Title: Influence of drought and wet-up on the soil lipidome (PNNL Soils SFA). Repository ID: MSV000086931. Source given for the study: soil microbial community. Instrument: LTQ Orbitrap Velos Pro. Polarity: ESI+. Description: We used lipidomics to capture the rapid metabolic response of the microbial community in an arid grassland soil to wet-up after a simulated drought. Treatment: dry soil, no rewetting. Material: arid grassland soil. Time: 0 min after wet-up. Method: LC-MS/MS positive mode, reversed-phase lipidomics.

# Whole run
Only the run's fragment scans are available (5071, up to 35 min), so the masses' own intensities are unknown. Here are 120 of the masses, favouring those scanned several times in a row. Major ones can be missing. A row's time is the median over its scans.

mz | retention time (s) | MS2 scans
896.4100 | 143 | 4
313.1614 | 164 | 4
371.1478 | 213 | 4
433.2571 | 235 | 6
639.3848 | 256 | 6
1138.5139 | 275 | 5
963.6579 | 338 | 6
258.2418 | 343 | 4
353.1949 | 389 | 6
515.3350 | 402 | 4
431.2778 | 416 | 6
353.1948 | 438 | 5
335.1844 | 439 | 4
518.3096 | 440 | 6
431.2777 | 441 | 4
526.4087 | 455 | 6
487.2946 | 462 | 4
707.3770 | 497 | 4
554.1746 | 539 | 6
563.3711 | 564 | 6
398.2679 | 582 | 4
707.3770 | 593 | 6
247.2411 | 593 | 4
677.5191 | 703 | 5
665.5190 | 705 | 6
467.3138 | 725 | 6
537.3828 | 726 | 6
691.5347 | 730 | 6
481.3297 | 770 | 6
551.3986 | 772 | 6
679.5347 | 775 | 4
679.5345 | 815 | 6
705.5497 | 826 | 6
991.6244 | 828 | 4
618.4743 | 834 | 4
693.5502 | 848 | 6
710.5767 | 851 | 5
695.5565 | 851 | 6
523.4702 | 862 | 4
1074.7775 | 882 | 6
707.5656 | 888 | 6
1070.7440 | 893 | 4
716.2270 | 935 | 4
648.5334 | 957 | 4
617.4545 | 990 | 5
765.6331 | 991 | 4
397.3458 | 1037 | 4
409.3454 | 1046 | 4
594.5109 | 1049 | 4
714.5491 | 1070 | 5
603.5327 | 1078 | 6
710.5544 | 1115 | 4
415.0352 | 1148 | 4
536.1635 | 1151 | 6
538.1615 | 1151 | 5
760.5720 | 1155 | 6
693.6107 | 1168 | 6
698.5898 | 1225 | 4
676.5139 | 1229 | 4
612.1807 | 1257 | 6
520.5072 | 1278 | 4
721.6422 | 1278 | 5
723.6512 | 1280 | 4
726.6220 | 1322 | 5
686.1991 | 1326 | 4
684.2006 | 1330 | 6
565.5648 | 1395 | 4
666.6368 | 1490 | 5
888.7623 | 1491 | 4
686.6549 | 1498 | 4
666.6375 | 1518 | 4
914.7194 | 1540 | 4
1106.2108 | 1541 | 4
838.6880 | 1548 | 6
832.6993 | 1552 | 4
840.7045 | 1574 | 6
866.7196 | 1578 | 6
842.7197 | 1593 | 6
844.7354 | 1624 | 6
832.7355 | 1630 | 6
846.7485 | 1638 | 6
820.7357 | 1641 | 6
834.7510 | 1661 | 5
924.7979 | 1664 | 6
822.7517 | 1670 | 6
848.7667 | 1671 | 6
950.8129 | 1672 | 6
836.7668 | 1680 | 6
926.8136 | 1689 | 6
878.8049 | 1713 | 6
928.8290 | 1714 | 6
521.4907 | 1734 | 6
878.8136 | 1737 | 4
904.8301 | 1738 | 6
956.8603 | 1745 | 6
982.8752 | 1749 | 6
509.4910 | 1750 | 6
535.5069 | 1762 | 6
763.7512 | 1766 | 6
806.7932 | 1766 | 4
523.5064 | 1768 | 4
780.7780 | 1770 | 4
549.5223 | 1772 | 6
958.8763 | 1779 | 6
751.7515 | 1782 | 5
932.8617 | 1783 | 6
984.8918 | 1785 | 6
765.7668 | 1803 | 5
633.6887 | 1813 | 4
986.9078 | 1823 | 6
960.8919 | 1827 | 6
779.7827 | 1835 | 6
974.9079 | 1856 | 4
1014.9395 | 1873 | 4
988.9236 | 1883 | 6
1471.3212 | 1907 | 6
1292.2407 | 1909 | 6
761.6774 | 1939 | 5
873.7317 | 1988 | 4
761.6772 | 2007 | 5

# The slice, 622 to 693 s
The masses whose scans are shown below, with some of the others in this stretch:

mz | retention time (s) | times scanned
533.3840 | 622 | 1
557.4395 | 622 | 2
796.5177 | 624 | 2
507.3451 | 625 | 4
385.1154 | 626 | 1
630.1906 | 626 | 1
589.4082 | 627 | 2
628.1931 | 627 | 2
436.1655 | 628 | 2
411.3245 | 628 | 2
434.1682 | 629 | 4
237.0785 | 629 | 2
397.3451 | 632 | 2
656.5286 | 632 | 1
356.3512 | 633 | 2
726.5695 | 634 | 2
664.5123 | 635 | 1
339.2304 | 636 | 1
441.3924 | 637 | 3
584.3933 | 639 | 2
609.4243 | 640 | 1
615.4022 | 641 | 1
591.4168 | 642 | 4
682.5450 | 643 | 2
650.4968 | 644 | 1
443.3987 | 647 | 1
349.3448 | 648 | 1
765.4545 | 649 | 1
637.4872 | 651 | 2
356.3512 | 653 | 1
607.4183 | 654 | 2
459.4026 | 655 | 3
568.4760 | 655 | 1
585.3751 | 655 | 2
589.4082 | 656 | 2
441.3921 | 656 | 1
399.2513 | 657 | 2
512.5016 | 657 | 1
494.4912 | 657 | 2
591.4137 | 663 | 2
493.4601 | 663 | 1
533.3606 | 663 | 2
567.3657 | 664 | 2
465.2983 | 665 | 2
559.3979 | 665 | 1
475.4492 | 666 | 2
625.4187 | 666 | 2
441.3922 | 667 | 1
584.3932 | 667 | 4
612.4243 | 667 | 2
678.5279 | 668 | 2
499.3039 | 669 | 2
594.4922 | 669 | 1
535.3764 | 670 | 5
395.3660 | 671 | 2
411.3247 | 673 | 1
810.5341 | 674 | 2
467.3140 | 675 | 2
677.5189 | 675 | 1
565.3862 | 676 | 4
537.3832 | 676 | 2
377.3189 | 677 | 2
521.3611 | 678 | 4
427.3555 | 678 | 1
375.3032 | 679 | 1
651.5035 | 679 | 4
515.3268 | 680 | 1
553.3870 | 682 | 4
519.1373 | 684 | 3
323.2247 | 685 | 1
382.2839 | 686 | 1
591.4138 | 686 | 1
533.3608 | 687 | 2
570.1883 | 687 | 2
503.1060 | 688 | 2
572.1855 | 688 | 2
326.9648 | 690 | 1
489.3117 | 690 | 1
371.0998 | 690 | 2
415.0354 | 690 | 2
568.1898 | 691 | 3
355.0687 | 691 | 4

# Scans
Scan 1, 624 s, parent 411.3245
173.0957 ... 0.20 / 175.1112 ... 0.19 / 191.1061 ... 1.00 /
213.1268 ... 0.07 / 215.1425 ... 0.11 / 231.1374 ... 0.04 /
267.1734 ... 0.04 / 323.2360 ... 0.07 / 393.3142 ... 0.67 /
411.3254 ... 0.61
Composition C28H43O2+; not identified further. Confidence 1.00.
Ranked candidates:
  C=C(CCC(C)C1CCC2C3=C(CCC21C)C1(C)CCC(O)CC1=CC3=O)C(C)C as [M+H]+ (in silico) (10%)
  Ergosterol peroxide, CC(C)C(C)C=CC(C)C1CCC2C1(C)CCC1C23C=CC2(CC(O)CCC12C)OO3 as [M+H-H2O]+ (4%)
  other (86%)
Peak formulas, by exact mass:
  173.0957 C12H13O+
  175.1112 C12H15O+
  191.1061 C12H15O2+
  213.1268 C15H17O+
  215.1425 C15H19O+
  231.1374 C15H19O2+
  267.1734 C19H23O+
  323.2360 C23H31O+ (C5H12O lost)
  393.3142 C28H41O+ (H2O lost)
  411.3254 precursor

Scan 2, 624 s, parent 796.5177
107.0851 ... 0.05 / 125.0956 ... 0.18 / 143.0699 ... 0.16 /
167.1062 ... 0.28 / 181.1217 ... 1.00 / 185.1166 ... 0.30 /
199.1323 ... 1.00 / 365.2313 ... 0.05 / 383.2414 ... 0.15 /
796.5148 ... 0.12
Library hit: Trinactin; C43H70O12; [M+NH4]+; CCC1CC2CCC(O2)C(C)C(=O)OC(CC)CC2CCC(O2)C(C)C(=O)OC(CC)CC2CCC(O2)C(C)C(=O)OC(C)CC2CCC(O2)C(C)C(=O)O1.
Peak formulas, by exact mass:
  107.0851 C8H11+
  125.0956 C8H13O+
  143.0699 C7H11O3+
  167.1062 C10H15O2+
  181.1217 C11H17O2+
  185.1166 C10H17O3+
  199.1323 C11H19O3+
  365.2313 C21H33O5+
  383.2414 C21H35O6+
  796.5148 precursor

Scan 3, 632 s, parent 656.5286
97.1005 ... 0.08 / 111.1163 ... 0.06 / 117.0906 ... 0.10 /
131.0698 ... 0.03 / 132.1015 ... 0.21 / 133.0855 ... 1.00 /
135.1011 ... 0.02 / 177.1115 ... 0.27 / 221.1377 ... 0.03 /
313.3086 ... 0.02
Composition C34H74NO10+; not identified further. Confidence 0.99. Likely class: Organooxygen compounds.
Peak formulas, by exact mass:
  97.1005 C7H13+
  111.1163 C8H15+
  117.0906 C6H13O2+

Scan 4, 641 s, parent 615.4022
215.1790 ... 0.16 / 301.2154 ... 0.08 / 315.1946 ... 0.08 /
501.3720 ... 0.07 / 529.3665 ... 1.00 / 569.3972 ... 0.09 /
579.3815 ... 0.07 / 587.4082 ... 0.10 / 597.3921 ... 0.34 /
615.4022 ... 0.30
Ion C40H55O5+, likely [M+H]+ of C40H54O5; structure open. Confidence 0.71.
Peak formulas, by exact mass:
  215.1790 C16H23+
  301.2154 C20H29O2+
  315.1946 C20H27O3+
  501.3720 C35H49O2+
  529.3665 C36H49O3+ (C4H6O2 lost)
  569.3972 C39H53O3+ (CH2O2 lost)
  579.3815 C40H51O3+ (2 H2O lost)
  587.4082 C39H55O4+ (CO lost)
  597.3921 C40H53O4+ (H2O lost)
  615.4022 precursor

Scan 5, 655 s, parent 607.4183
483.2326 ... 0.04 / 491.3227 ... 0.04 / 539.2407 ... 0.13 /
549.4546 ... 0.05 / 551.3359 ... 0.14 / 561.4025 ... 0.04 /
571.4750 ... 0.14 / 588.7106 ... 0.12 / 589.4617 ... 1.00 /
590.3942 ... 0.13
Best ion formula, uncertain: C35H59O8+. This scan alone may not settle the call. Some main peaks are unassigned, so the spectrum may be mixed.

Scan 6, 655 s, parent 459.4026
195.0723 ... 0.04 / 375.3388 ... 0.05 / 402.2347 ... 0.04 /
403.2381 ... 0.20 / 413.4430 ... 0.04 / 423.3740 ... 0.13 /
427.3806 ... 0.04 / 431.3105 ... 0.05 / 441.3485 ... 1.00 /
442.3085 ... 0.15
Best ion formula, uncertain: C27H55O5+. This scan alone may not settle the call. Some main peaks are unassigned, so the spectrum may be mixed.

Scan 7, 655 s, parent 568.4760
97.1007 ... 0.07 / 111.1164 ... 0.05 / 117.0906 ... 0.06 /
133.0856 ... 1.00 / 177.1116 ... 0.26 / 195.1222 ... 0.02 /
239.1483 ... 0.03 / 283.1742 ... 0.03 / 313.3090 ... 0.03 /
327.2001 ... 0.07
Tentatively CCCCCCCCCCCCCCCCOCCOCCOCCOCCOCCOCCOCCO or a related isomer (C30H62O8, [M+NH4]+). Confidence 0.64. Likely class: Organooxygen compounds.
Peak formulas, by exact mass:
  97.1007 C7H13+
  111.1164 C8H15+
  117.0906 C6H13O2+
  327.2001 C14H31O8+

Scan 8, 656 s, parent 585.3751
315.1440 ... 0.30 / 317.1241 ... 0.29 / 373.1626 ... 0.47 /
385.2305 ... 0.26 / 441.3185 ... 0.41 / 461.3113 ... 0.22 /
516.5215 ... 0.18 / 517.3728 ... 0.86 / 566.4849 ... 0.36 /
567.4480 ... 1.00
Best ion formula, uncertain: C35H53O7+. This scan alone may not settle the call. Some main peaks are unassigned, so the spectrum may be mixed.

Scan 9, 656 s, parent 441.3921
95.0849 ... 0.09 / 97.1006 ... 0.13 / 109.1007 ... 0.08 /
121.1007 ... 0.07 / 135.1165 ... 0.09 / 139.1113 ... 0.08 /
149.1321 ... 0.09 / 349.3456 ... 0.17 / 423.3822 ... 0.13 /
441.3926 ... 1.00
Tentatively the lipid MG 24:1 (C27H52O4, [M+H]+). Confidence 0.67.
Peak formulas, by exact mass:
  95.0849 C7H11+
  97.1006 C7H13+
  109.1007 C8H13+
  121.1007 C9H13+
  135.1165 C10H15+
  139.1113 C9H15O+
  149.1321 C11H17+
  349.3456 C24H45O+ (C3H8O3 lost)
  423.3822 C27H51O3+ (H2O lost)
  441.3926 precursor

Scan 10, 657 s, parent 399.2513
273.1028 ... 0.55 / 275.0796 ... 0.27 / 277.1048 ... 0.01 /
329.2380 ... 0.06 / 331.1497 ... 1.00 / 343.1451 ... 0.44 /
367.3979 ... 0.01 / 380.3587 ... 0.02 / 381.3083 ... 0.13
Composition C25H35O4+; not identified further. This scan alone may not settle the call. Some main peaks are unassigned, so the spectrum may be mixed.

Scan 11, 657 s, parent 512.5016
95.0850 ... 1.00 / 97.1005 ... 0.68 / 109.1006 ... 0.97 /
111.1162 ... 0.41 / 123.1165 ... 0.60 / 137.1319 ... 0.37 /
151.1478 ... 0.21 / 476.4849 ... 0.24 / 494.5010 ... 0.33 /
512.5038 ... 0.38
Composition C32H66NO3+; not identified further. Confidence 1.00.
Peak formulas, by exact mass:
  95.0850 C7H11+
  97.1005 C7H13+
  109.1006 C8H13+
  111.1162 C8H15+
  123.1165 C9H15+
  137.1319 C10H17+
  151.1478 C11H19+
  512.5038 precursor

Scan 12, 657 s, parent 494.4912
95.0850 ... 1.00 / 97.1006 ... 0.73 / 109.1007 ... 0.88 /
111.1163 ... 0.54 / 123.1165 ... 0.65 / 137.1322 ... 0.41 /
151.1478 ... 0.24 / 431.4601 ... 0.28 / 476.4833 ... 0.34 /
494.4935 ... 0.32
Composition C32H64NO2+; not identified further. Confidence 0.92.
Peak formulas, by exact mass:
  95.0850 C7H11+
  97.1006 C7H13+
  109.1007 C8H13+
  111.1163 C8H15+
  123.1165 C9H15+
  137.1322 C10H17+
  151.1478 C11H19+
  431.4601 C31H59+ (CH5NO2 lost)
  476.4833 C32H62NO+ (H2O lost)
  494.4935 precursor

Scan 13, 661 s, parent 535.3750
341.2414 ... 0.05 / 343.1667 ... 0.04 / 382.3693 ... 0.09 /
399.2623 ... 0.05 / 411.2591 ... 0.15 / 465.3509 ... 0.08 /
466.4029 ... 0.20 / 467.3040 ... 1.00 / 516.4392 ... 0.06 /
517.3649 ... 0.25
Best ion formula, uncertain: C35H51O4+. This scan alone may not settle the call. Some main peaks are unassigned, so the spectrum may be mixed.

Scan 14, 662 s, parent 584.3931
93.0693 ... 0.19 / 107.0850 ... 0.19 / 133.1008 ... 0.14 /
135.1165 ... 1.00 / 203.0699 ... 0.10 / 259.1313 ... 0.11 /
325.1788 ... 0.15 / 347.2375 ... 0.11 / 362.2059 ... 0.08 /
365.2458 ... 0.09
Best ion formula, uncertain: C35H54NO6+. Another ion of the same compound would help confirm this. Confidence 0.67.
Peak formulas, by exact mass:
  93.0693 C7H9+
  107.0850 C8H11+
  133.1008 C10H13+
  135.1165 C10H15+
  203.0699 C12H11O3+
  259.1313 C16H19O3+
  325.1788 C21H25O3+
  365.2458 C25H33O2+

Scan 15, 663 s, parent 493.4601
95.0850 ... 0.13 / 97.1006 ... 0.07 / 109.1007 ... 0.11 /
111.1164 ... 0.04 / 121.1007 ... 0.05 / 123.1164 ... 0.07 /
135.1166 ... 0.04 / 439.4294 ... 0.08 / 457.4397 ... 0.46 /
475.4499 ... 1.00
Tentatively the lipid FA 32:2;O (C32H60O3, [M+H]+). Confidence 0.80.
Peak formulas, by exact mass:
  95.0850 C7H11+
  97.1006 C7H13+
  109.1007 C8H13+
  111.1164 C8H15+
  121.1007 C9H13+
  123.1164 C9H15+
  135.1166 C10H15+
  439.4294 C32H55+ (3 H2O lost)
  457.4397 C32H57O+ (2 H2O lost)
  475.4499 C32H59O2+ (H2O lost)

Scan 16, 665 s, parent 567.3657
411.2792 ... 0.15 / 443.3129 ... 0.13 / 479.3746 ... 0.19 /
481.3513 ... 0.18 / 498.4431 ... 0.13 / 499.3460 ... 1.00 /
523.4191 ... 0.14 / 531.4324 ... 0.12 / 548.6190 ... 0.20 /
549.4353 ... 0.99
Best ion formula, uncertain: C35H51O6+. This scan alone may not settle the call.

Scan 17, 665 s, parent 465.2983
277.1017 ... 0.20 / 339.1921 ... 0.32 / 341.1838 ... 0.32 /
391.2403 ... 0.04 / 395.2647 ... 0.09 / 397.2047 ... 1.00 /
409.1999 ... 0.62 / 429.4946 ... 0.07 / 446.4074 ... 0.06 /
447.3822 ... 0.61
Best ion formula, uncertain: C30H41O4+. This scan alone may not settle the call. Some main peaks are unassigned, so the spectrum may be mixed.

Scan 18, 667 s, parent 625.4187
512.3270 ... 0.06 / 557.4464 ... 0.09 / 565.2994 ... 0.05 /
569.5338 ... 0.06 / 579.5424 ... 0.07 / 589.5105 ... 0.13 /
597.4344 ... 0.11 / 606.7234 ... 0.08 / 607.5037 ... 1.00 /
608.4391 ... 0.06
Best ion formula, uncertain: C37H57N2O6+. This scan alone may not settle the call. Some main peaks are unassigned, so the spectrum may be mixed.

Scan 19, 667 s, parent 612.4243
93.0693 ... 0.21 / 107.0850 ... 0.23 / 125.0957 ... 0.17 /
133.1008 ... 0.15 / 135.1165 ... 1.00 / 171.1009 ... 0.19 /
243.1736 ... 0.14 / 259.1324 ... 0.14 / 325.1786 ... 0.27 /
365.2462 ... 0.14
Ranked ion formulas (unconfirmed): C37H58NO6+ 0.82. If C37H58NO6+: assigned product ions: 365.2462 C25H33O2+, 325.1786 C21H25O3+, 259.1324 C16H19O3+, 243.1736 C17H23O+, 171.1009 C9H15O3+, 135.1165 C10H15+, 133.1008 C10H13+, 125.0957 C8H13O+, 107.0850 C8H11+, 93.0693 C7H9+. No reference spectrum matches.

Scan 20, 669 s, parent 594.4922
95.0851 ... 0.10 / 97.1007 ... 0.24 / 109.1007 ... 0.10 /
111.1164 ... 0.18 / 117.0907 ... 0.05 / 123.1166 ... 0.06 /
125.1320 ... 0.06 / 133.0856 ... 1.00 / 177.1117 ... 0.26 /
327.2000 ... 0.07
Tentatively CCCCCCCCC=CCCCCCCCCOCCOCCOCCOCCOCCOCCOCCO or a related isomer (C32H64O8, [M+NH4]+). Confidence 0.58.
Peak formulas, by exact mass:
  95.0851 C7H11+
  97.1007 C7H13+
  109.1007 C8H13+
  111.1164 C8H15+
  117.0907 C6H13O2+
  123.1166 C9H15+
  125.1320 C9H17+
  327.2000 C14H31O8+

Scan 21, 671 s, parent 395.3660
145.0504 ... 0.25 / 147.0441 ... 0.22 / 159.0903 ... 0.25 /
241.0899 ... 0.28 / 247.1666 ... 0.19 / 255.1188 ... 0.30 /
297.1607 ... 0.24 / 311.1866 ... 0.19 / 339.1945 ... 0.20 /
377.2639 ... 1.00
Best ion formula, uncertain: C29H47+. This scan alone may not settle the call. Some main peaks are unassigned, so the spectrum may be mixed.

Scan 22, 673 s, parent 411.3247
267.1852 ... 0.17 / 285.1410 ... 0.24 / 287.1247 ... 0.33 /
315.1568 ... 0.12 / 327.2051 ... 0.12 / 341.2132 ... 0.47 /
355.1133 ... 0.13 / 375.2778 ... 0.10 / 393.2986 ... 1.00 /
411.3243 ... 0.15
Best ion formula, uncertain: C28H43O2+. This scan alone may not settle the call. Some main peaks are unassigned, so the spectrum may be mixed.

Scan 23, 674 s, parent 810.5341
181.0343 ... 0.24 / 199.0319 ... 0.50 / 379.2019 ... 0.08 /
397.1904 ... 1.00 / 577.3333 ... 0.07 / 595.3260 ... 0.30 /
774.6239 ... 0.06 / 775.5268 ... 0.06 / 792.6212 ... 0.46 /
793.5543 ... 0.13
Composition C44H76NO12+; not identified further. This scan alone may not settle the call.

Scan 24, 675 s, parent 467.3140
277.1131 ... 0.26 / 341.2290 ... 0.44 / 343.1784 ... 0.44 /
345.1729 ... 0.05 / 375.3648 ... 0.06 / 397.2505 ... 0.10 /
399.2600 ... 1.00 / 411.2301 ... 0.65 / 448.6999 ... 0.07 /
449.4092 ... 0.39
Best ion formula, uncertain: C30H43O4+. This scan alone may not settle the call. Some main peaks are unassigned, so the spectrum may be mixed.

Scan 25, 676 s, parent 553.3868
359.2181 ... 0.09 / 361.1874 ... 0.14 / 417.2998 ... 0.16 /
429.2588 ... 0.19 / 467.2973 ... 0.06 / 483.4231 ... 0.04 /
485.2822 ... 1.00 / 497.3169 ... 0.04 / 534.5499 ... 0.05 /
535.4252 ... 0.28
Composition C35H53O5+; not identified further. This scan alone may not settle the call. Some main peaks are unassigned, so the spectrum may be mixed.

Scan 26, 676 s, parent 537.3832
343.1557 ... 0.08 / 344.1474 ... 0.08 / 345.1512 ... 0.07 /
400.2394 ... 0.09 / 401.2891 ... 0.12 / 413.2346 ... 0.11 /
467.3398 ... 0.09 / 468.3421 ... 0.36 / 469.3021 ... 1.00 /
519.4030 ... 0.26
Best ion formula, uncertain: C35H51O4+. The selected precursor is its M+2 isotope peak.

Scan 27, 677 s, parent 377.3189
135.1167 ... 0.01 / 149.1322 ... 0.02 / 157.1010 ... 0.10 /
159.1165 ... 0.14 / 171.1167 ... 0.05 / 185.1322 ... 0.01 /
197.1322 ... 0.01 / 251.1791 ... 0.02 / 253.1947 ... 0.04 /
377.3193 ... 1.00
Composition C28H41+; not identified further. Confidence 0.99.
Ranked candidates for C28H44O2 [M+H-2H2O]+:
  CC1=C(C=CC2=CCCC3(C)C2CCC3C(C)C=CC(C)C(C)C)CC(O)CC1O (6%)
  CC(C)C(C)C=CC(C)C1CCC2C3=C(CCC21C)C1(C)CCC(O)CC1(O)C=C3 (in silico) (5%)
  other (89%)
Peak formulas, by exact mass:
  135.1167 C10H15+
  149.1322 C11H17+
  157.1010 C12H13+
  159.1165 C12H15+
  171.1167 C13H15+
  185.1322 C14H17+
  197.1322 C15H17+
  251.1791 C19H23+
  253.1947 C19H25+
  377.3193 precursor

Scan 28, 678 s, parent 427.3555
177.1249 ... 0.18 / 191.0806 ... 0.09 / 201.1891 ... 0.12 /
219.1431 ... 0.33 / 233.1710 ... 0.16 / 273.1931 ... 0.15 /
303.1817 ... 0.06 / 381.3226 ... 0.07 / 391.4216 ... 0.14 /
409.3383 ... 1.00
Best ion formula, uncertain: C29H47O2+. Some main peaks are unassigned, so the spectrum may be mixed.

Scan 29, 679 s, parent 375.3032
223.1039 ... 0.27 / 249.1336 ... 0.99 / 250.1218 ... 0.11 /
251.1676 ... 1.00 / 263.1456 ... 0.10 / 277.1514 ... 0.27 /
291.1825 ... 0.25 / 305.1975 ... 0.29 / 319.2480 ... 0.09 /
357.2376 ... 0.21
Composition C28H39+; not identified further. This scan alone may not settle the call. Some main peaks are unassigned, so the spectrum may be mixed.

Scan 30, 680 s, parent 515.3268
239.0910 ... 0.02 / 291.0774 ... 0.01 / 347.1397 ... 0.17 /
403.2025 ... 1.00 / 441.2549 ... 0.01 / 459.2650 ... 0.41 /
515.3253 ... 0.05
Ion C31H48O4P+, likely [M+H]+ of C31H47O4P; structure open. Confidence 0.85.
Peak formulas, by exact mass:
  347.1397 C19H24O4P+
  403.2025 C23H32O4P+
  459.2650 C27H40O4P+ (C4H8 lost)
  515.3253 precursor

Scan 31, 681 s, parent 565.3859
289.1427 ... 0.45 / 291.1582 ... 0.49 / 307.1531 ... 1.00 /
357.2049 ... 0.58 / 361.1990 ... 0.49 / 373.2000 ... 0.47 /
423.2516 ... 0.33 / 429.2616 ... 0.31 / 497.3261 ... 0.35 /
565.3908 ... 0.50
Ion C36H53O5+, likely [M+H]+ of C36H52O5; structure open. Confidence 0.75. Likely class: Prenol lipids.
Ranked candidates for C36H52O5 [M+H]+:
  CCC(C)C(=O)C12C(=O)C3=C(OC(C)(C)C4OC34)C(CC=C(C)C)(CC(CC=C(C)C)C1(C)CCC=C(C)C)C2=O (in silico) (10%)
  CCC(C)C(=O)C12C(=O)C3(CC=C(C)CCC=C(C)C)CC(C(C4OC4(C)C)C(CC=C(C)C)(C3=O)C1=O)C2(C)C (4%)
  other (86%)
Peak formulas, by exact mass:
  289.1427 C17H21O4+
  291.1582 C17H23O4+
  307.1531 C17H23O5+
  357.2049 C22H29O4+
  361.1990 C21H29O5+
  373.2000 C22H29O5+
  423.2516 C27H35O4+
  429.2616 C26H37O5+
  497.3261 C31H45O5+ (C5H8 lost)
  565.3908 precursor

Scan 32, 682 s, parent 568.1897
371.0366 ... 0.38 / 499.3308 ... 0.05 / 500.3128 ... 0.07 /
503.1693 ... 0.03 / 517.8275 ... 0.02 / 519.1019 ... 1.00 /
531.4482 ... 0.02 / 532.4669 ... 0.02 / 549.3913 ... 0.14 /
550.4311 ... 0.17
Reads as siloxane background ion. This scan alone may not settle the call. Confidence 0.93.

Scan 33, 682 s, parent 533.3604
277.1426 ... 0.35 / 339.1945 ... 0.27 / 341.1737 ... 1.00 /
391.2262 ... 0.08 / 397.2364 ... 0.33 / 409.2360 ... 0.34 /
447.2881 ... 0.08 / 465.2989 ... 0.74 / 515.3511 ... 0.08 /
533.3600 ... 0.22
Best ion formula, uncertain: C35H49O4+. Confidence 0.87.
Peak formulas, by exact mass:
  277.1426 C16H21O4+
  339.1945 C22H27O3+
  341.1737 C21H25O4+
  391.2262 C26H31O3+
  397.2364 C25H33O4+
  409.2360 C26H33O4+
  447.2881 C30H39O3+ (C5H10O lost)
  465.2989 C30H41O4+ (C5H8 lost)
  515.3511 C35H47O3+ (H2O lost)
  533.3600 precursor

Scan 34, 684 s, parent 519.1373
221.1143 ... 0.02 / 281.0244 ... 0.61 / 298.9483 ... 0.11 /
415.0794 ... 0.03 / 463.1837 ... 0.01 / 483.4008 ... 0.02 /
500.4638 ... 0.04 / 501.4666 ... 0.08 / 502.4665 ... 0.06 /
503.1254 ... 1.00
Reads as siloxane background ion. This scan alone may not settle the call. Confidence 0.93.

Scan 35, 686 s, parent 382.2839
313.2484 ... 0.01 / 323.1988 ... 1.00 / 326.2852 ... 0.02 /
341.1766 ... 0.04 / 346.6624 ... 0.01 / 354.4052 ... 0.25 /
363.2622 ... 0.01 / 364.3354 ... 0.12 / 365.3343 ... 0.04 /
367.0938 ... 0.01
Best ion formula, uncertain: C24H36N3O+. This scan alone may not settle the call.

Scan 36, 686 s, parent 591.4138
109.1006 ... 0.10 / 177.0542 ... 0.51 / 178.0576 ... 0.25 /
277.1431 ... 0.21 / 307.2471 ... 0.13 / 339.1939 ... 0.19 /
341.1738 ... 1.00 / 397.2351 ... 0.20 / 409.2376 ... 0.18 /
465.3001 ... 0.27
Fragments with one fitting formula: 109.1006 C8H13+. Formula: undetermined. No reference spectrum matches.

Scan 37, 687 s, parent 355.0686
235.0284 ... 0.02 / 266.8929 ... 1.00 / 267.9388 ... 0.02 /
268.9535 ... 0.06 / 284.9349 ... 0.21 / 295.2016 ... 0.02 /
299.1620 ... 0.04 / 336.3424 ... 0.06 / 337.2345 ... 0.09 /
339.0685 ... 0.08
Reads as siloxane background ion. This scan alone may not settle the call. Confidence 0.93.

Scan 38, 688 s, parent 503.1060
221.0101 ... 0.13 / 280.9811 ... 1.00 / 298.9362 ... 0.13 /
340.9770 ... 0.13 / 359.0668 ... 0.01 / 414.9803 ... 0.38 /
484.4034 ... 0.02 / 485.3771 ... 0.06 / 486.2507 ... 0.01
Reads as inorganic or metal-containing ion. Confidence 0.80.

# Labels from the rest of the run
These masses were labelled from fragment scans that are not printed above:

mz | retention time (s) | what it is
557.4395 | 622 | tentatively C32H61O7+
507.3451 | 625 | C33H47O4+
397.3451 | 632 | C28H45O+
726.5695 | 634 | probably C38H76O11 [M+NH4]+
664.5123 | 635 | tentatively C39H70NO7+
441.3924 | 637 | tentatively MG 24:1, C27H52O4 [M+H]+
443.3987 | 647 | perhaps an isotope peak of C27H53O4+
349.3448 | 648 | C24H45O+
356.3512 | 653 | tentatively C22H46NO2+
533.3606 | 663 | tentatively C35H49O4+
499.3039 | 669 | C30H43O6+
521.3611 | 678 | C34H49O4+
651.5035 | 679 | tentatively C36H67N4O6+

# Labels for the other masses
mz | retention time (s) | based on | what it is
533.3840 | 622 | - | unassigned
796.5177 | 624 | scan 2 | putatively Trinactin, C43H70O12 [M+NH4]+
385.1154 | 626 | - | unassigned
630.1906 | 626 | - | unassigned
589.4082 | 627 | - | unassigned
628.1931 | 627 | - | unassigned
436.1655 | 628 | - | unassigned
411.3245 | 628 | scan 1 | C28H43O2+
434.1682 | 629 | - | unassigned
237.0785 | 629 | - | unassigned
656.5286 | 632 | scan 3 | C34H74NO10+
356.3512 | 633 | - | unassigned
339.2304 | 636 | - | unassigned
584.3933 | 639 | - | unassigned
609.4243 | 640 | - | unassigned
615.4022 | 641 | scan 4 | probably C40H54O5 [M+H]+
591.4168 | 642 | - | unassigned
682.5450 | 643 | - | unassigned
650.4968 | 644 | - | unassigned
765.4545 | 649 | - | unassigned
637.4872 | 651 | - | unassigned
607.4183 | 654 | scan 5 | tentatively C35H59O8+ (the spectrum may be mixed)
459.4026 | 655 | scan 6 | tentatively C27H55O5+ (the spectrum may be mixed)
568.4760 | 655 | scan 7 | tentatively CCCCCCCCCCCCCCCCOCCOCCOCCOCCOCCOCCOCCO or an isomer, C30H62O8 [M+NH4]+, usually a lab contaminant
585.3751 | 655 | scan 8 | tentatively C35H53O7+ (the spectrum may be mixed)
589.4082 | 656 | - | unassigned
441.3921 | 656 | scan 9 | tentatively MG 24:1, C27H52O4 [M+H]+
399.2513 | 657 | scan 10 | probably C25H35O4+ (the spectrum may be mixed)
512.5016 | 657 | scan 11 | C32H66NO3+
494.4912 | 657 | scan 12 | C32H64NO2+
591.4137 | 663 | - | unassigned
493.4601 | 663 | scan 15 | tentatively FA 32:2;O, C32H60O3 [M+H]+
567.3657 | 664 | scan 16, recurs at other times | tentatively C35H51O6+ (perhaps background, or a peak's tail)
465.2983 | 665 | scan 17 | tentatively C30H41O4+ (the spectrum may be mixed)
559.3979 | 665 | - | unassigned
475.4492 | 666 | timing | probably [M+H-H2O]+ of the molecule that gives 493.4601 (tentatively FA 32:2;O)
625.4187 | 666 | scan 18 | tentatively C37H57N2O6+ (the spectrum may be mixed)
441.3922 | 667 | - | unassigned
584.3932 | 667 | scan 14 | tentatively C35H54NO6+
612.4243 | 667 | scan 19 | unassigned
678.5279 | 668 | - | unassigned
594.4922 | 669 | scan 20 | tentatively CCCCCCCCC=CCCCCCCCCOCCOCCOCCOCCOCCOCCOCCO or an isomer, C32H64O8 [M+NH4]+, usually a lab contaminant
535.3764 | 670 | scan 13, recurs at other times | tentatively C35H51O4+ (the spectrum may be mixed) (perhaps background, or a peak's tail)
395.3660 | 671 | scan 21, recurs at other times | tentatively C29H47+ (the spectrum may be mixed) (perhaps background, or a peak's tail)
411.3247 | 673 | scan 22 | tentatively C28H43O2+ (the spectrum may be mixed)
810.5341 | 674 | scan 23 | probably C44H76NO12+
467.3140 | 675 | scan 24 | tentatively C30H43O4+ (the spectrum may be mixed)
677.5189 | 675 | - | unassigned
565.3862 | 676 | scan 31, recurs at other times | probably C36H52O5 [M+H]+ (perhaps background, or a peak's tail)
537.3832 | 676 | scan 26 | perhaps an isotope peak of C35H51O4+
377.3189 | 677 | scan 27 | C28H41+
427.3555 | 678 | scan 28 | tentatively C29H47O2+ (the spectrum may be mixed)
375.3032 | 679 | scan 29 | probably C28H39+ (the spectrum may be mixed)
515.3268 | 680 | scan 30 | probably C31H47O4P [M+H]+
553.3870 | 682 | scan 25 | probably C35H53O5+ (the spectrum may be mixed)
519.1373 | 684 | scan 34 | probably a siloxane background ion
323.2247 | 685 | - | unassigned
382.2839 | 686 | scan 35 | tentatively C24H36N3O+
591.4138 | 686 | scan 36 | unassigned
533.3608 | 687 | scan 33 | tentatively C35H49O4+
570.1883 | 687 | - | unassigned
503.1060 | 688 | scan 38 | probably an inorganic or metal-containing ion
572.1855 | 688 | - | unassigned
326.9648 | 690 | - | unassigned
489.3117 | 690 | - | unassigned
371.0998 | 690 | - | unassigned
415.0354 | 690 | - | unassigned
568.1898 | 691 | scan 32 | probably a siloxane background ion
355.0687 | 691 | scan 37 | probably a siloxane background ion

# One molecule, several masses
- At 663 s, 2 masses probably come from one molecule, tentatively FA 32:2;O (C32H60O3): 493.4601 [M+H]+ and 475.4492 [M+H-H2O]+.